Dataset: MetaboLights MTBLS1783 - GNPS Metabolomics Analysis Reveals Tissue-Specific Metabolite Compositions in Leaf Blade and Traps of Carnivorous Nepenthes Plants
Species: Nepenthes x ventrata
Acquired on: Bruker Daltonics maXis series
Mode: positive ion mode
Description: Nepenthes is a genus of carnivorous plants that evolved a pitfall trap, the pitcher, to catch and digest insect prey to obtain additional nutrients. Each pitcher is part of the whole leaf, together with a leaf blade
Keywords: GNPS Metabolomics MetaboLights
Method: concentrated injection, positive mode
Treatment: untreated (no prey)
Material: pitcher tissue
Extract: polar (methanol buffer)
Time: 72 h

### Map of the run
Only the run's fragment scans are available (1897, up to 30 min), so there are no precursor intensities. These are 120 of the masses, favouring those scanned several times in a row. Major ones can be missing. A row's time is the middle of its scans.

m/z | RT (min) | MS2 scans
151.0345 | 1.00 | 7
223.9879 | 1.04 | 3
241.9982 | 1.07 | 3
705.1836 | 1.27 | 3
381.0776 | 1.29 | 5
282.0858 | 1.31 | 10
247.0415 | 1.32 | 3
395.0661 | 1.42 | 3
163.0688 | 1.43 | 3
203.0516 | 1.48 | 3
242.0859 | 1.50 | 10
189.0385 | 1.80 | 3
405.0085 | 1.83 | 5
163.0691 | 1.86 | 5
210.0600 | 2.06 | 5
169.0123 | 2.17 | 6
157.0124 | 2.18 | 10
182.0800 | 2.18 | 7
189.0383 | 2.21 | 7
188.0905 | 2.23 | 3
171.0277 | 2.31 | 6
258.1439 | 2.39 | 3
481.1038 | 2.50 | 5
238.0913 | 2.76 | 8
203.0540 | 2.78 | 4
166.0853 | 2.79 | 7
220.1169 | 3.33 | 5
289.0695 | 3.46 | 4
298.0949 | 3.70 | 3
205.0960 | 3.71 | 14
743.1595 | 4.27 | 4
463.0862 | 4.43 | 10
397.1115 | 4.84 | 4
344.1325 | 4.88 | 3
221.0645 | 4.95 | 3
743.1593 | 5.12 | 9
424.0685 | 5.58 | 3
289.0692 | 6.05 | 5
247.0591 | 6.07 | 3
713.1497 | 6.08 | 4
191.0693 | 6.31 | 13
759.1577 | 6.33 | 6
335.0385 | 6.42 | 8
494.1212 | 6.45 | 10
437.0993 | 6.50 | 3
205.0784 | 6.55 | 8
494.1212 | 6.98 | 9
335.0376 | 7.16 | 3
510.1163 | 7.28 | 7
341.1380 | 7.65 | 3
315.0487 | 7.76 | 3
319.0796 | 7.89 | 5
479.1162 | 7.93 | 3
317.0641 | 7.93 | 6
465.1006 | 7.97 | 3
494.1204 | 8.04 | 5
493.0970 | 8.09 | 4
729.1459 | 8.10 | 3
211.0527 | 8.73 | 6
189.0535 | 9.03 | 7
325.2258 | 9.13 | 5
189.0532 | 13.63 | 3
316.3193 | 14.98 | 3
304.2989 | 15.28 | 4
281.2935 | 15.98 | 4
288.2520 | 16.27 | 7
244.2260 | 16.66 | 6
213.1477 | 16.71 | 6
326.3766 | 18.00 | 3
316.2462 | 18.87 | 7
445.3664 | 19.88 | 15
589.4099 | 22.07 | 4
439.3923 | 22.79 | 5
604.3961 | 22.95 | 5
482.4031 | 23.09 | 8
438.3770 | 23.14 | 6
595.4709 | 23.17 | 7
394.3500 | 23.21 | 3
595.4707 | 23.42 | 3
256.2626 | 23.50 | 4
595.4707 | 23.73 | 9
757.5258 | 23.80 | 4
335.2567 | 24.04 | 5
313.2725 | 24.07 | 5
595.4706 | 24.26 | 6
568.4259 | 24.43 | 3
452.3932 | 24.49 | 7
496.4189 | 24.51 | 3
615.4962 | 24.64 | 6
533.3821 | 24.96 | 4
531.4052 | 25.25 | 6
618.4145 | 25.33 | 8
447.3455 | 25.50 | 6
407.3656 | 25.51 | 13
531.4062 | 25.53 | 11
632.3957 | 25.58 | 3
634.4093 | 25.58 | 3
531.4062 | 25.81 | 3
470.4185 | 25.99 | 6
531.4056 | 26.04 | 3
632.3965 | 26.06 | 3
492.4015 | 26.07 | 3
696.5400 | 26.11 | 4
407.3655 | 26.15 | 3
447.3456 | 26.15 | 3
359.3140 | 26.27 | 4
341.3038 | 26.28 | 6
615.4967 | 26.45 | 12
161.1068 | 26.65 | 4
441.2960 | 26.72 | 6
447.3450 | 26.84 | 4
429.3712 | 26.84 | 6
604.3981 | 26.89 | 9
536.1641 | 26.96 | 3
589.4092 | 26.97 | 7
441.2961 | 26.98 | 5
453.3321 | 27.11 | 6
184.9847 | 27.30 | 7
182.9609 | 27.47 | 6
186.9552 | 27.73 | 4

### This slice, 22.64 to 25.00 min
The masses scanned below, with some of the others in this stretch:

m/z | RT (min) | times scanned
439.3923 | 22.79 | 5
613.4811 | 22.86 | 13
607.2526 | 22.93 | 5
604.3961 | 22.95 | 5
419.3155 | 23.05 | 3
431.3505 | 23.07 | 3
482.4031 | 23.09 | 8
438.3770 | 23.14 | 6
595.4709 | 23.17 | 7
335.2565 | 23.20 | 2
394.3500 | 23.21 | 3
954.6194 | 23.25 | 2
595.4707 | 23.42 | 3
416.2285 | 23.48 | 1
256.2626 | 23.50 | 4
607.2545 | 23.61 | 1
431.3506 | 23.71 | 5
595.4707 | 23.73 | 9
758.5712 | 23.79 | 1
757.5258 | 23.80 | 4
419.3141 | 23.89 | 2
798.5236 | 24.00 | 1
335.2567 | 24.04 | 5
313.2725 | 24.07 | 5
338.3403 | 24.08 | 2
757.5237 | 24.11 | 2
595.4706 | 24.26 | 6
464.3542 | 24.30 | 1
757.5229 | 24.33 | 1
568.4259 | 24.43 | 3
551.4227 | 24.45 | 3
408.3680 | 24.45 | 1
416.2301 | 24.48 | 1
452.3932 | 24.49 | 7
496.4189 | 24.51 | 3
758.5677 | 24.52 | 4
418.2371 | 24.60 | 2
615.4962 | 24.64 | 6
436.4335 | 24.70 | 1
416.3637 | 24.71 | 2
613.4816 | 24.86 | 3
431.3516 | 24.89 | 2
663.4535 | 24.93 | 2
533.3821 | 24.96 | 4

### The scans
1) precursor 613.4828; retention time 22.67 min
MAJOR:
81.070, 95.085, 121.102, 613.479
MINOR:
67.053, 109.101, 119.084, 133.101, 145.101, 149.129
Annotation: Ion C39H65O5+, likely [M+H]+ of C39H64O5; structure open. This scan alone may not settle the call.
Peak formulas, by exact mass:
613.479 C39H65O5+ precursor
145.101 C11H13+
133.101 C10H13+
121.102 C9H13+
109.101 C8H13+
95.085 C7H11+
81.070 C6H9+
67.053 C5H7+

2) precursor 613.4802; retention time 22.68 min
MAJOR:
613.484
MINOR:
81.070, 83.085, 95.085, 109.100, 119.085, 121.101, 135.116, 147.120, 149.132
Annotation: Tentative composition C39H65O5+.
Peak formulas, by exact mass:
613.484 C39H65O5+ precursor
149.132 C11H17+
135.116 C10H15+
121.101 C9H13+
119.085 C9H11+
109.100 C8H13+
95.085 C7H11+
83.085 C6H11+
81.070 C6H9+

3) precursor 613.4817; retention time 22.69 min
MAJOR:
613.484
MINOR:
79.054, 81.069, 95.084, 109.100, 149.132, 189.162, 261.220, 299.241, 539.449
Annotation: Ion formula C39H65O5+; adduct and structure open. This scan alone may not settle the call.

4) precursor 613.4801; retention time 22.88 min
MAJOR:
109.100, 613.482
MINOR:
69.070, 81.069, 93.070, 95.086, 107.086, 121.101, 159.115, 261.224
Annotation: Tentative composition C39H65O5+.
Peak formulas, by exact mass:
613.482 C39H65O5+ precursor
121.101 C9H13+
109.100 C8H13+
107.086 C8H11+
95.086 C7H11+
93.070 C7H9+
81.069 C6H9+
69.070 C5H9+

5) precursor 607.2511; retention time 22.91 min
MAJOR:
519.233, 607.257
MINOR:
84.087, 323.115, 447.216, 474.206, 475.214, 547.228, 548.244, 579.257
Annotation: Tentative composition C35H35N4O6+.
Peak formulas, by exact mass:
607.257 C35H35N4O6+ precursor
579.257 C34H35N4O5+
475.214 C30H27N4O2+
474.206 C32H28NO3+

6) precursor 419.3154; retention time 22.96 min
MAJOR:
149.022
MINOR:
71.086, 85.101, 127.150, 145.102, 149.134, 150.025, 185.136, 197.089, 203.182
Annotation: Ion C26H43O4+, likely [M+H]+ of C26H42O4; structure open. Class: Benzene and substituted derivatives. This scan alone may not settle the call.
Peak formulas, by exact mass:
149.022 C8H5O3+
145.102 C11H13+
85.101 C6H13+
71.086 C5H11+
Possible structures for C26H42O4 [M+H]+ (probability):
Maxacalcitol, C=C1C(=CC=C2CCCC3(C)C2CCC3C(C)OCCC(C)(C)O)CC(O)CC1O, p=32%
Diisononyl phthalate, CC(C)CCCCCCOC(=O)c1ccccc1C(=O)OCCCCCCC(C)C, p=5%
Octyl decyl phthalate, CCCCCCCCCCOC(=O)c1ccccc1C(=O)OCCCCCCCC, p=5%
none of these, p=58%

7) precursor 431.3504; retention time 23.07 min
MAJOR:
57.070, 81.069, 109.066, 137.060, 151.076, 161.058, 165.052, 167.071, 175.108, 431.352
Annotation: Tentative composition C28H47O3+.

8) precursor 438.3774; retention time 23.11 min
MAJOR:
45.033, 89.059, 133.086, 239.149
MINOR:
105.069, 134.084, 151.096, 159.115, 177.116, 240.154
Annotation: Tentative composition C23H52NO6+.
Peak formulas, by exact mass:
239.149 C10H23O6+
151.096 C6H15O4+
105.069 C8H9+
45.033 C2H5O+
Possible structures for C23H48O6 [M+NH4]+ (probability):
2-[2-[2-[2-(2-tridecoxyethoxy)ethoxy]ethoxy]ethoxy]ethanol, CCCCCCCCCCCCCOCCOCCOCCOCCOCCO, p=38%
none of these, p=62%

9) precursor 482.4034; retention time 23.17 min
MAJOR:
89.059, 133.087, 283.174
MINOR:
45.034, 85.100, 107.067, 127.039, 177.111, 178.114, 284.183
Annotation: Ion C25H56NO7+, likely [M+NH4]+ of C25H52O7; structure open. Class: Organooxygen compounds.
Peak formulas, by exact mass:
283.174 C12H27O7+
127.039 C6H7O3+
45.034 C2H5O+
Possible structures for C25H52O7 [M+NH4]+ (probability):
CCCCCCCCCCCCCOCCOCCOCCOCCOCCOCCO, p=12%
CCCCCCCCCCCC(C)OCCOCCOCCOCCOCCOCCO (in silico), p=7%
none of these, p=81%

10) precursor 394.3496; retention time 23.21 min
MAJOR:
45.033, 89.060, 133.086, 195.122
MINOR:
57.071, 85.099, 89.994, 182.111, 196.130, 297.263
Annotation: Tentative composition C21H48NO5+.
Peak formulas, by exact mass:
195.122 C8H19O5+
57.071 C4H9+
45.033 C2H5O+
Possible structures for C21H44O5 [M+NH4]+ (probability):
2-[2-[2-(2-tridecoxyethoxy)ethoxy]ethoxy]ethanol, CCCCCCCCCCCCCOCCOCCOCCOCCO, p=38%
none of these, p=62%

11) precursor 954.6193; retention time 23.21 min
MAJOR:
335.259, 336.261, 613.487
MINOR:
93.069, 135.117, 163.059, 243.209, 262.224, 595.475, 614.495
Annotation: Small ions: 135.117 C10H15+, 93.069 C7H9+.

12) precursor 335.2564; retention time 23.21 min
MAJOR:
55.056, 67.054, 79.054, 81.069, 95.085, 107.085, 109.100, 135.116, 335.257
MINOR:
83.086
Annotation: Ion C21H35O3+, likely [M+H]+ of C21H34O3; structure open.
Peak formulas, by exact mass:
335.257 C21H35O3+ precursor
135.116 C10H15+
107.085 C8H11+
95.085 C7H11+
83.086 C6H11+
81.069 C6H9+
79.054 C6H7+
67.054 C5H7+

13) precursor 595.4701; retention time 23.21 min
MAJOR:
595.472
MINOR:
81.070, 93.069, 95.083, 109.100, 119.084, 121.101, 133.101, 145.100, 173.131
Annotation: Tentative composition C39H63O4+.

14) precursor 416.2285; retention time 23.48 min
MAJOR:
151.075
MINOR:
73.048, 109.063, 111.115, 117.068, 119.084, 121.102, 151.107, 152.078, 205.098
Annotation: Small ions: 151.107 C5H15N2O3+.

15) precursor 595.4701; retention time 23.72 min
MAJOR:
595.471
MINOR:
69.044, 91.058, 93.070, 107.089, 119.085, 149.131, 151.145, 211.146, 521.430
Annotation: Tentative composition C39H63O4+.

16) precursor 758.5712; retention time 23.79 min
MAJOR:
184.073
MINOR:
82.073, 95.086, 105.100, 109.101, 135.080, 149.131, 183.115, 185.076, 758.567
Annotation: Probably PC 34:2, C42H80NO8P, as [M+H]+. This scan alone may not settle the call.
Peak formulas, by exact mass:
758.567 C42H81NO8P+ precursor
184.073 C5H15NO4P+
135.080 C9H11O+
95.086 C7H11+

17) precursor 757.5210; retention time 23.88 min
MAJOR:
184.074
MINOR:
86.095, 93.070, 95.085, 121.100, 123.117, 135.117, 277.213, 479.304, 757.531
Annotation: Small ions: 135.117 C10H15+, 123.117 C9H15+, 121.100 C9H13+, 95.085 C7H11+, 93.070 C7H9+.

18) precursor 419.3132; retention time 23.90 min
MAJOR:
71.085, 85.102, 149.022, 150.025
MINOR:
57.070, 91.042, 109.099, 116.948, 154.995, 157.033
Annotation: Tentatively Maxacalcitol, C=C1C(=CC=C2CCCC3(C)C2CCC3C(C)OCCC(C)(C)O)CC(O)CC1O (C26H42O4, [M+H]+).
Peak formulas, by exact mass:
149.022 C8H5O3+
85.102 C6H13+
71.085 C5H11+
57.070 C4H9+
Possible structures for C26H42O4 [M+H]+ (probability):
Maxacalcitol, C=C1C(=CC=C2CCCC3(C)C2CCC3C(C)OCCC(C)(C)O)CC(O)CC1O, p=58%
Diisononyl phthalate, CC(C)CCCCCCOC(=O)c1ccccc1C(=O)OCCCCCCC(C)C, p=3%
none of these, p=39%

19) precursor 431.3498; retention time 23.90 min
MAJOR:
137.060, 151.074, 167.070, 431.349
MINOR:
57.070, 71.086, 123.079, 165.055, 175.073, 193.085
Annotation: Tentative composition C28H47O3+.
Peak formulas, by exact mass:
431.349 C28H47O3+ precursor
193.085 C11H13O3+
167.070 C9H11O3+
165.055 C9H9O3+
151.074 C9H11O2+
137.060 C8H9O2+
71.086 C5H11+
57.070 C4H9+
Possible structures for C28H46O3 [M+H]+ (probability):
CC(=CCC1=C(O)C(C)=C(C)C(=O)C1=O)CCCC(C)CCCC(C)CCCC(C)C, p=9%
CC1=C(C)C2=C(CCC(C)(CCCC(C)CCCC(C)CCCC(C)C)O2)C(=O)C1=O, p=7%
COC1=C(CC=C(C)CCCC(C)CCCC(C)CCCC(C)C)C(=O)C(C)=CC1=O, p=4%
Cc1c(O)cc2c(c1C)OC(C)(CCCC(C)CCCC(C)CCCC(C)C)CC2=O, p=3%
none of these, p=77%

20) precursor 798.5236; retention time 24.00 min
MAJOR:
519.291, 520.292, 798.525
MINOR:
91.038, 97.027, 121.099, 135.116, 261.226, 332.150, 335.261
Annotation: Small ions: 135.116 C10H15+.

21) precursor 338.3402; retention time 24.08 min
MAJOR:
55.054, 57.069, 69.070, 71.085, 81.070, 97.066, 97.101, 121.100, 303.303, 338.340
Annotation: A weak lead: FA 22:1 amide, C22H43NO, [M+H]+.
Peak formulas, by exact mass:
338.340 C22H44NO+ precursor
303.303 C22H39+
121.100 C9H13+
97.101 C7H13+
97.066 C6H9O+
81.070 C6H9+
71.085 C5H11+
69.070 C5H9+
57.069 C4H9+
55.054 C4H7+

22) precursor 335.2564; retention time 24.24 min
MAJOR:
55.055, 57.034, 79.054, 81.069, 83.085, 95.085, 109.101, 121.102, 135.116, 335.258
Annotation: Small ions: 135.116 C10H15+, 109.101 C8H13+, 95.085 C7H11+, 83.085 C6H11+, 81.069 C6H9+, 79.054 C6H7+, 57.034 C3H5O+, 55.055 C4H7+.

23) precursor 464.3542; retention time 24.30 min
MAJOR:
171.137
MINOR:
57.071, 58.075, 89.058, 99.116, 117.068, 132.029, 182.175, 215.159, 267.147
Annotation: Tentatively Tetraethylene glycol di(2-ethylhexanoate), CCCCC(CC)C(=O)OCCOCCOCCOCCOC(=O)C(CC)CCCC (C24H46O7, [M+NH4]+).
Peak formulas, by exact mass:
171.137 C10H19O2+
99.116 C7H15+
57.071 C4H9+
Possible structures for C24H46O7 [M+NH4]+ (probability):
Tetraethylene glycol di(2-ethylhexanoate), CCCCC(CC)C(=O)OCCOCCOCCOCCOC(=O)C(CC)CCCC, p=52%
CCCCCCCC(=O)OCCOCCOCCOCCOC(=O)C(CC)CCCC, p=6%
2-[2-[2-(1-carboxynonoxy)ethoxy]ethoxy]decanoic acid, CCCCCCCCC(OCCOCCOC(CCCCCCCC)C(=O)O)C(=O)O, p=5%
CC(C)CCCCC(=O)OCCOCCOCCOCCOC(=O)CCCCC(C)C, p=5%
2-[2-[2-(2-octanoyloxyethoxy)ethoxy]ethoxy]ethyl octanoate, CCCCCCCC(=O)OCCOCCOCCOCCOC(=O)CCCCCCC, p=4%
none of these, p=28%

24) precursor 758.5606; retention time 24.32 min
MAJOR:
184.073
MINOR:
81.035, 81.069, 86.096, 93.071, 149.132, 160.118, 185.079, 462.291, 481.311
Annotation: A weak lead: PC 34:2, C42H80NO8P, [M+H]+.
Peak formulas, by exact mass:
185.079 C9H13O4+
184.073 C5H15NO4P+
149.132 C11H17+
86.096 C5H12N+
81.069 C6H9+

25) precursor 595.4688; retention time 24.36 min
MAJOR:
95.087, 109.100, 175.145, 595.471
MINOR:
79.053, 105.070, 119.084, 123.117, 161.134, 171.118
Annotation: Tentative composition C39H63O4+.

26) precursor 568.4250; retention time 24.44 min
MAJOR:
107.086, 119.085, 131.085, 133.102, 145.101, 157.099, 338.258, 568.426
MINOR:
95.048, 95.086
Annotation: Small ions: 145.101 C11H13+, 133.102 C10H13+, 131.085 C10H11+, 119.085 C9H11+, 107.086 C8H11+, 95.086 C7H11+.

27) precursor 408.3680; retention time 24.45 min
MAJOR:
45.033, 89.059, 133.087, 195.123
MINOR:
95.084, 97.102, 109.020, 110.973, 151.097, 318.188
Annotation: Tentative composition C22H50NO5+. This scan alone may not settle the call.
Peak formulas, by exact mass:
195.123 C8H19O5+
151.097 C6H15O4+
97.102 C7H13+
95.084 C7H11+
45.033 C2H5O+
Possible structures for C22H46O5 [M+NH4]+ (probability):
2-[2-[2-(2-tetradecoxyethoxy)ethoxy]ethoxy]ethanol, CCCCCCCCCCCCCCOCCOCCOCCOCCO, p=29%
none of these, p=71%

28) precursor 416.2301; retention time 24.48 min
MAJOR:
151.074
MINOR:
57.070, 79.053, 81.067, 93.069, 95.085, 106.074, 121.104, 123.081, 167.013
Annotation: Small ions: 95.085 C7H11+, 57.070 C4H9+.

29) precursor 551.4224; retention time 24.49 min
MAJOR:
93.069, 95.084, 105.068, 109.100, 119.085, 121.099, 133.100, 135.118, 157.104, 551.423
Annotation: Tentative composition C40H55O+. This scan alone may not settle the call.

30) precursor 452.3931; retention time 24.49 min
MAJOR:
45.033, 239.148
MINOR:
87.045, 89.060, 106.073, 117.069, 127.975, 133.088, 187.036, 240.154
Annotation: Ion C24H54NO6+, likely [M+NH4]+ of C24H50O6; structure open. This scan alone may not settle the call.
Peak formulas, by exact mass:
239.148 C10H23O6+
117.069 C9H9+
45.033 C2H5O+
Possible structures for C24H50O6 [M+NH4]+ (probability):
CCCCCCCCCCCCCCOCCOCCOCCOCCOCCO, p=39%
CCCCCCCOCCOCCOCCOCCOCCOCCCCCCC, p=5%
none of these, p=56%

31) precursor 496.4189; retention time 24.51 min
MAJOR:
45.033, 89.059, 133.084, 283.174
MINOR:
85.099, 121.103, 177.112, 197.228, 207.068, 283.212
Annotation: Ion C26H58NO7+, likely [M+NH4]+ of C26H54O7; structure open.
Peak formulas, by exact mass:
283.174 C12H27O7+
45.033 C2H5O+
Possible structures for C26H54O7 [M+NH4]+ (probability):
3,6,9,12,15,18-Hexaoxadotriacontan-1-ol, CCCCCCCCCCCCCCOCCOCCOCCOCCOCCOCCO, p=38%
none of these, p=62%

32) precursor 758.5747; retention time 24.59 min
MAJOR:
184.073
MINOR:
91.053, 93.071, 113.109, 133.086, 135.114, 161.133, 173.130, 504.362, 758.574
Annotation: A weak lead: SM 36:4;O3, C41H77N2O7P, [M+NH4]+.
Peak formulas, by exact mass:
758.574 C41H81N3O7P+ precursor
184.073 C5H15NO4P+
161.133 C12H17+
135.114 C5H15N2O2+
93.071 C7H9+
91.053 C7H7+

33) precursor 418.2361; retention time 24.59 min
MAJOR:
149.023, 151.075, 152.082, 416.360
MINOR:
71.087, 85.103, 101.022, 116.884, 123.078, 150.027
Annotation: No confident match or formula.

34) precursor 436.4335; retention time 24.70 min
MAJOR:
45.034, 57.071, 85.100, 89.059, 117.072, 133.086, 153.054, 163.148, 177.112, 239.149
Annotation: Small ions: 163.148 C12H19+, 89.059 C4H9O2+, 57.071 C4H9+, 45.034 C2H5O+. Possible markers: 89.059 (polyethylene glycol unit).

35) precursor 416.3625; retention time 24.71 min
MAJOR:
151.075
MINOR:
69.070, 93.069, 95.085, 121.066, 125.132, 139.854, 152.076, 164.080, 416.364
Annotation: Small ions: 125.132 C9H17+, 95.085 C7H11+, 69.070 C5H9+.

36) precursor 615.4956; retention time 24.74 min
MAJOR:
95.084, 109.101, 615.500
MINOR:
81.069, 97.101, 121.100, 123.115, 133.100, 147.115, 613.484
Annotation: Tentative composition C39H67O5+.
Peak formulas, by exact mass:
615.500 C39H67O5+ precursor
133.100 C10H13+
121.100 C9H13+
109.101 C8H13+
97.101 C7H13+
95.084 C7H11+
81.069 C6H9+

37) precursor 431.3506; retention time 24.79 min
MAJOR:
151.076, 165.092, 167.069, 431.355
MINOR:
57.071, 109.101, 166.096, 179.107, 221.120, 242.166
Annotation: Small ions: 165.092 C10H13O2+, 151.076 C9H11O2+, 109.101 C8H13+, 57.071 C4H9+.

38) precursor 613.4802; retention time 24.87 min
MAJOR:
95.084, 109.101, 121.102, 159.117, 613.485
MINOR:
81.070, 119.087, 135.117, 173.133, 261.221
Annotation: Tentative composition C39H65O5+.
Peak formulas, by exact mass:
613.485 C39H65O5+ precursor
261.221 C18H29O+
173.133 C13H17+
159.117 C12H15+
135.117 C10H15+
121.102 C9H13+
109.101 C8H13+
95.084 C7H11+
81.070 C6H9+

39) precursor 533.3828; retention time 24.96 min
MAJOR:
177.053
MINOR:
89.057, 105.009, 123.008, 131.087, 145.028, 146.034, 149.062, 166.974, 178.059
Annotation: Tentative composition C32H53O6+. Much of the strong signal is not assigned to this ion.

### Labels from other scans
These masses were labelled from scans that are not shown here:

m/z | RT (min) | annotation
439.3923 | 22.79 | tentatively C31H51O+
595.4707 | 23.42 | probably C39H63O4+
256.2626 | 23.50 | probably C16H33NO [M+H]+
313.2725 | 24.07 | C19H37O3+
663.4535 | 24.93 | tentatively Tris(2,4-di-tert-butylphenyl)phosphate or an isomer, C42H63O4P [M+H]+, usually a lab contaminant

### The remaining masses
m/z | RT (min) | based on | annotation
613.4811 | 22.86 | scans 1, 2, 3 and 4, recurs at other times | probably C39H64O5 [M+H]+ (perhaps background, or a peak's tail)
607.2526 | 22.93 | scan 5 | tentatively C35H35N4O6+
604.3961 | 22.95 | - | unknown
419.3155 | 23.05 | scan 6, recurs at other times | probably C26H42O4 [M+H]+ (perhaps background, or a peak's tail)
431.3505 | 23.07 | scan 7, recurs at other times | tentatively C28H47O3+ (perhaps background, or a peak's tail)
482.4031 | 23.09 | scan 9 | probably C25H52O7 [M+NH4]+
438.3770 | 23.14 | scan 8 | tentatively C23H52NO6+
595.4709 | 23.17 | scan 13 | tentatively C39H63O4+
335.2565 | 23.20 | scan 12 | probably C21H34O3 [M+H]+
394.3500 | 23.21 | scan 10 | tentatively C21H48NO5+
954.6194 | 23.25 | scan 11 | unknown
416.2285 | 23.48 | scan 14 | unknown
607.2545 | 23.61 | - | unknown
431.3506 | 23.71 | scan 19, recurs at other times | tentatively C28H47O3+ (perhaps background, or a peak's tail)
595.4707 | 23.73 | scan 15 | tentatively C39H63O4+
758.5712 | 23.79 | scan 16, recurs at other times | likely PC 34:2, C42H80NO8P [M+H]+ (perhaps background, or a peak's tail)
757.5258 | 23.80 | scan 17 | unknown
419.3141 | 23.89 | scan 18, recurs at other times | tentatively Maxacalcitol, C26H42O4 [M+H]+ (perhaps background, or a peak's tail)
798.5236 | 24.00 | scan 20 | unknown
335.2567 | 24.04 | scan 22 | unknown
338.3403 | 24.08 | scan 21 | tentatively FA 22:1 amide, C22H43NO [M+H]+, usually a lab contaminant
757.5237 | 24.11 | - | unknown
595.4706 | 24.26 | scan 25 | tentatively C39H63O4+
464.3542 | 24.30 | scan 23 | tentatively Tetraethylene glycol di(2-ethylhexanoate), C24H46O7 [M+NH4]+, usually a lab contaminant
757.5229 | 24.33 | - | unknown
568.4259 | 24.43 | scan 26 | unknown
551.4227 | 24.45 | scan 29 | tentatively C40H55O+
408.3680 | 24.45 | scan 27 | tentatively C22H50NO5+
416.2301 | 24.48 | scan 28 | unknown
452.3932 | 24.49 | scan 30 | probably C24H50O6 [M+NH4]+
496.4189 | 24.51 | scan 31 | probably C26H54O7 [M+NH4]+
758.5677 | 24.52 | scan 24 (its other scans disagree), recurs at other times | tentatively PC 34:2, C42H80NO8P [M+H]+ (perhaps background, or a peak's tail)
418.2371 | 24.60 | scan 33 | unknown
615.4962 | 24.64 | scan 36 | tentatively C39H67O5+
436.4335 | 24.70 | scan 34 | unknown
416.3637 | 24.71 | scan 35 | unknown
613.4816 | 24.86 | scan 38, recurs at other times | tentatively C39H65O5+ (perhaps background, or a peak's tail)
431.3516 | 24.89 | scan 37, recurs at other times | unknown (perhaps background, or a peak's tail)
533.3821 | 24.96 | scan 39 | tentatively C32H53O6+ (the spectrum may be mixed)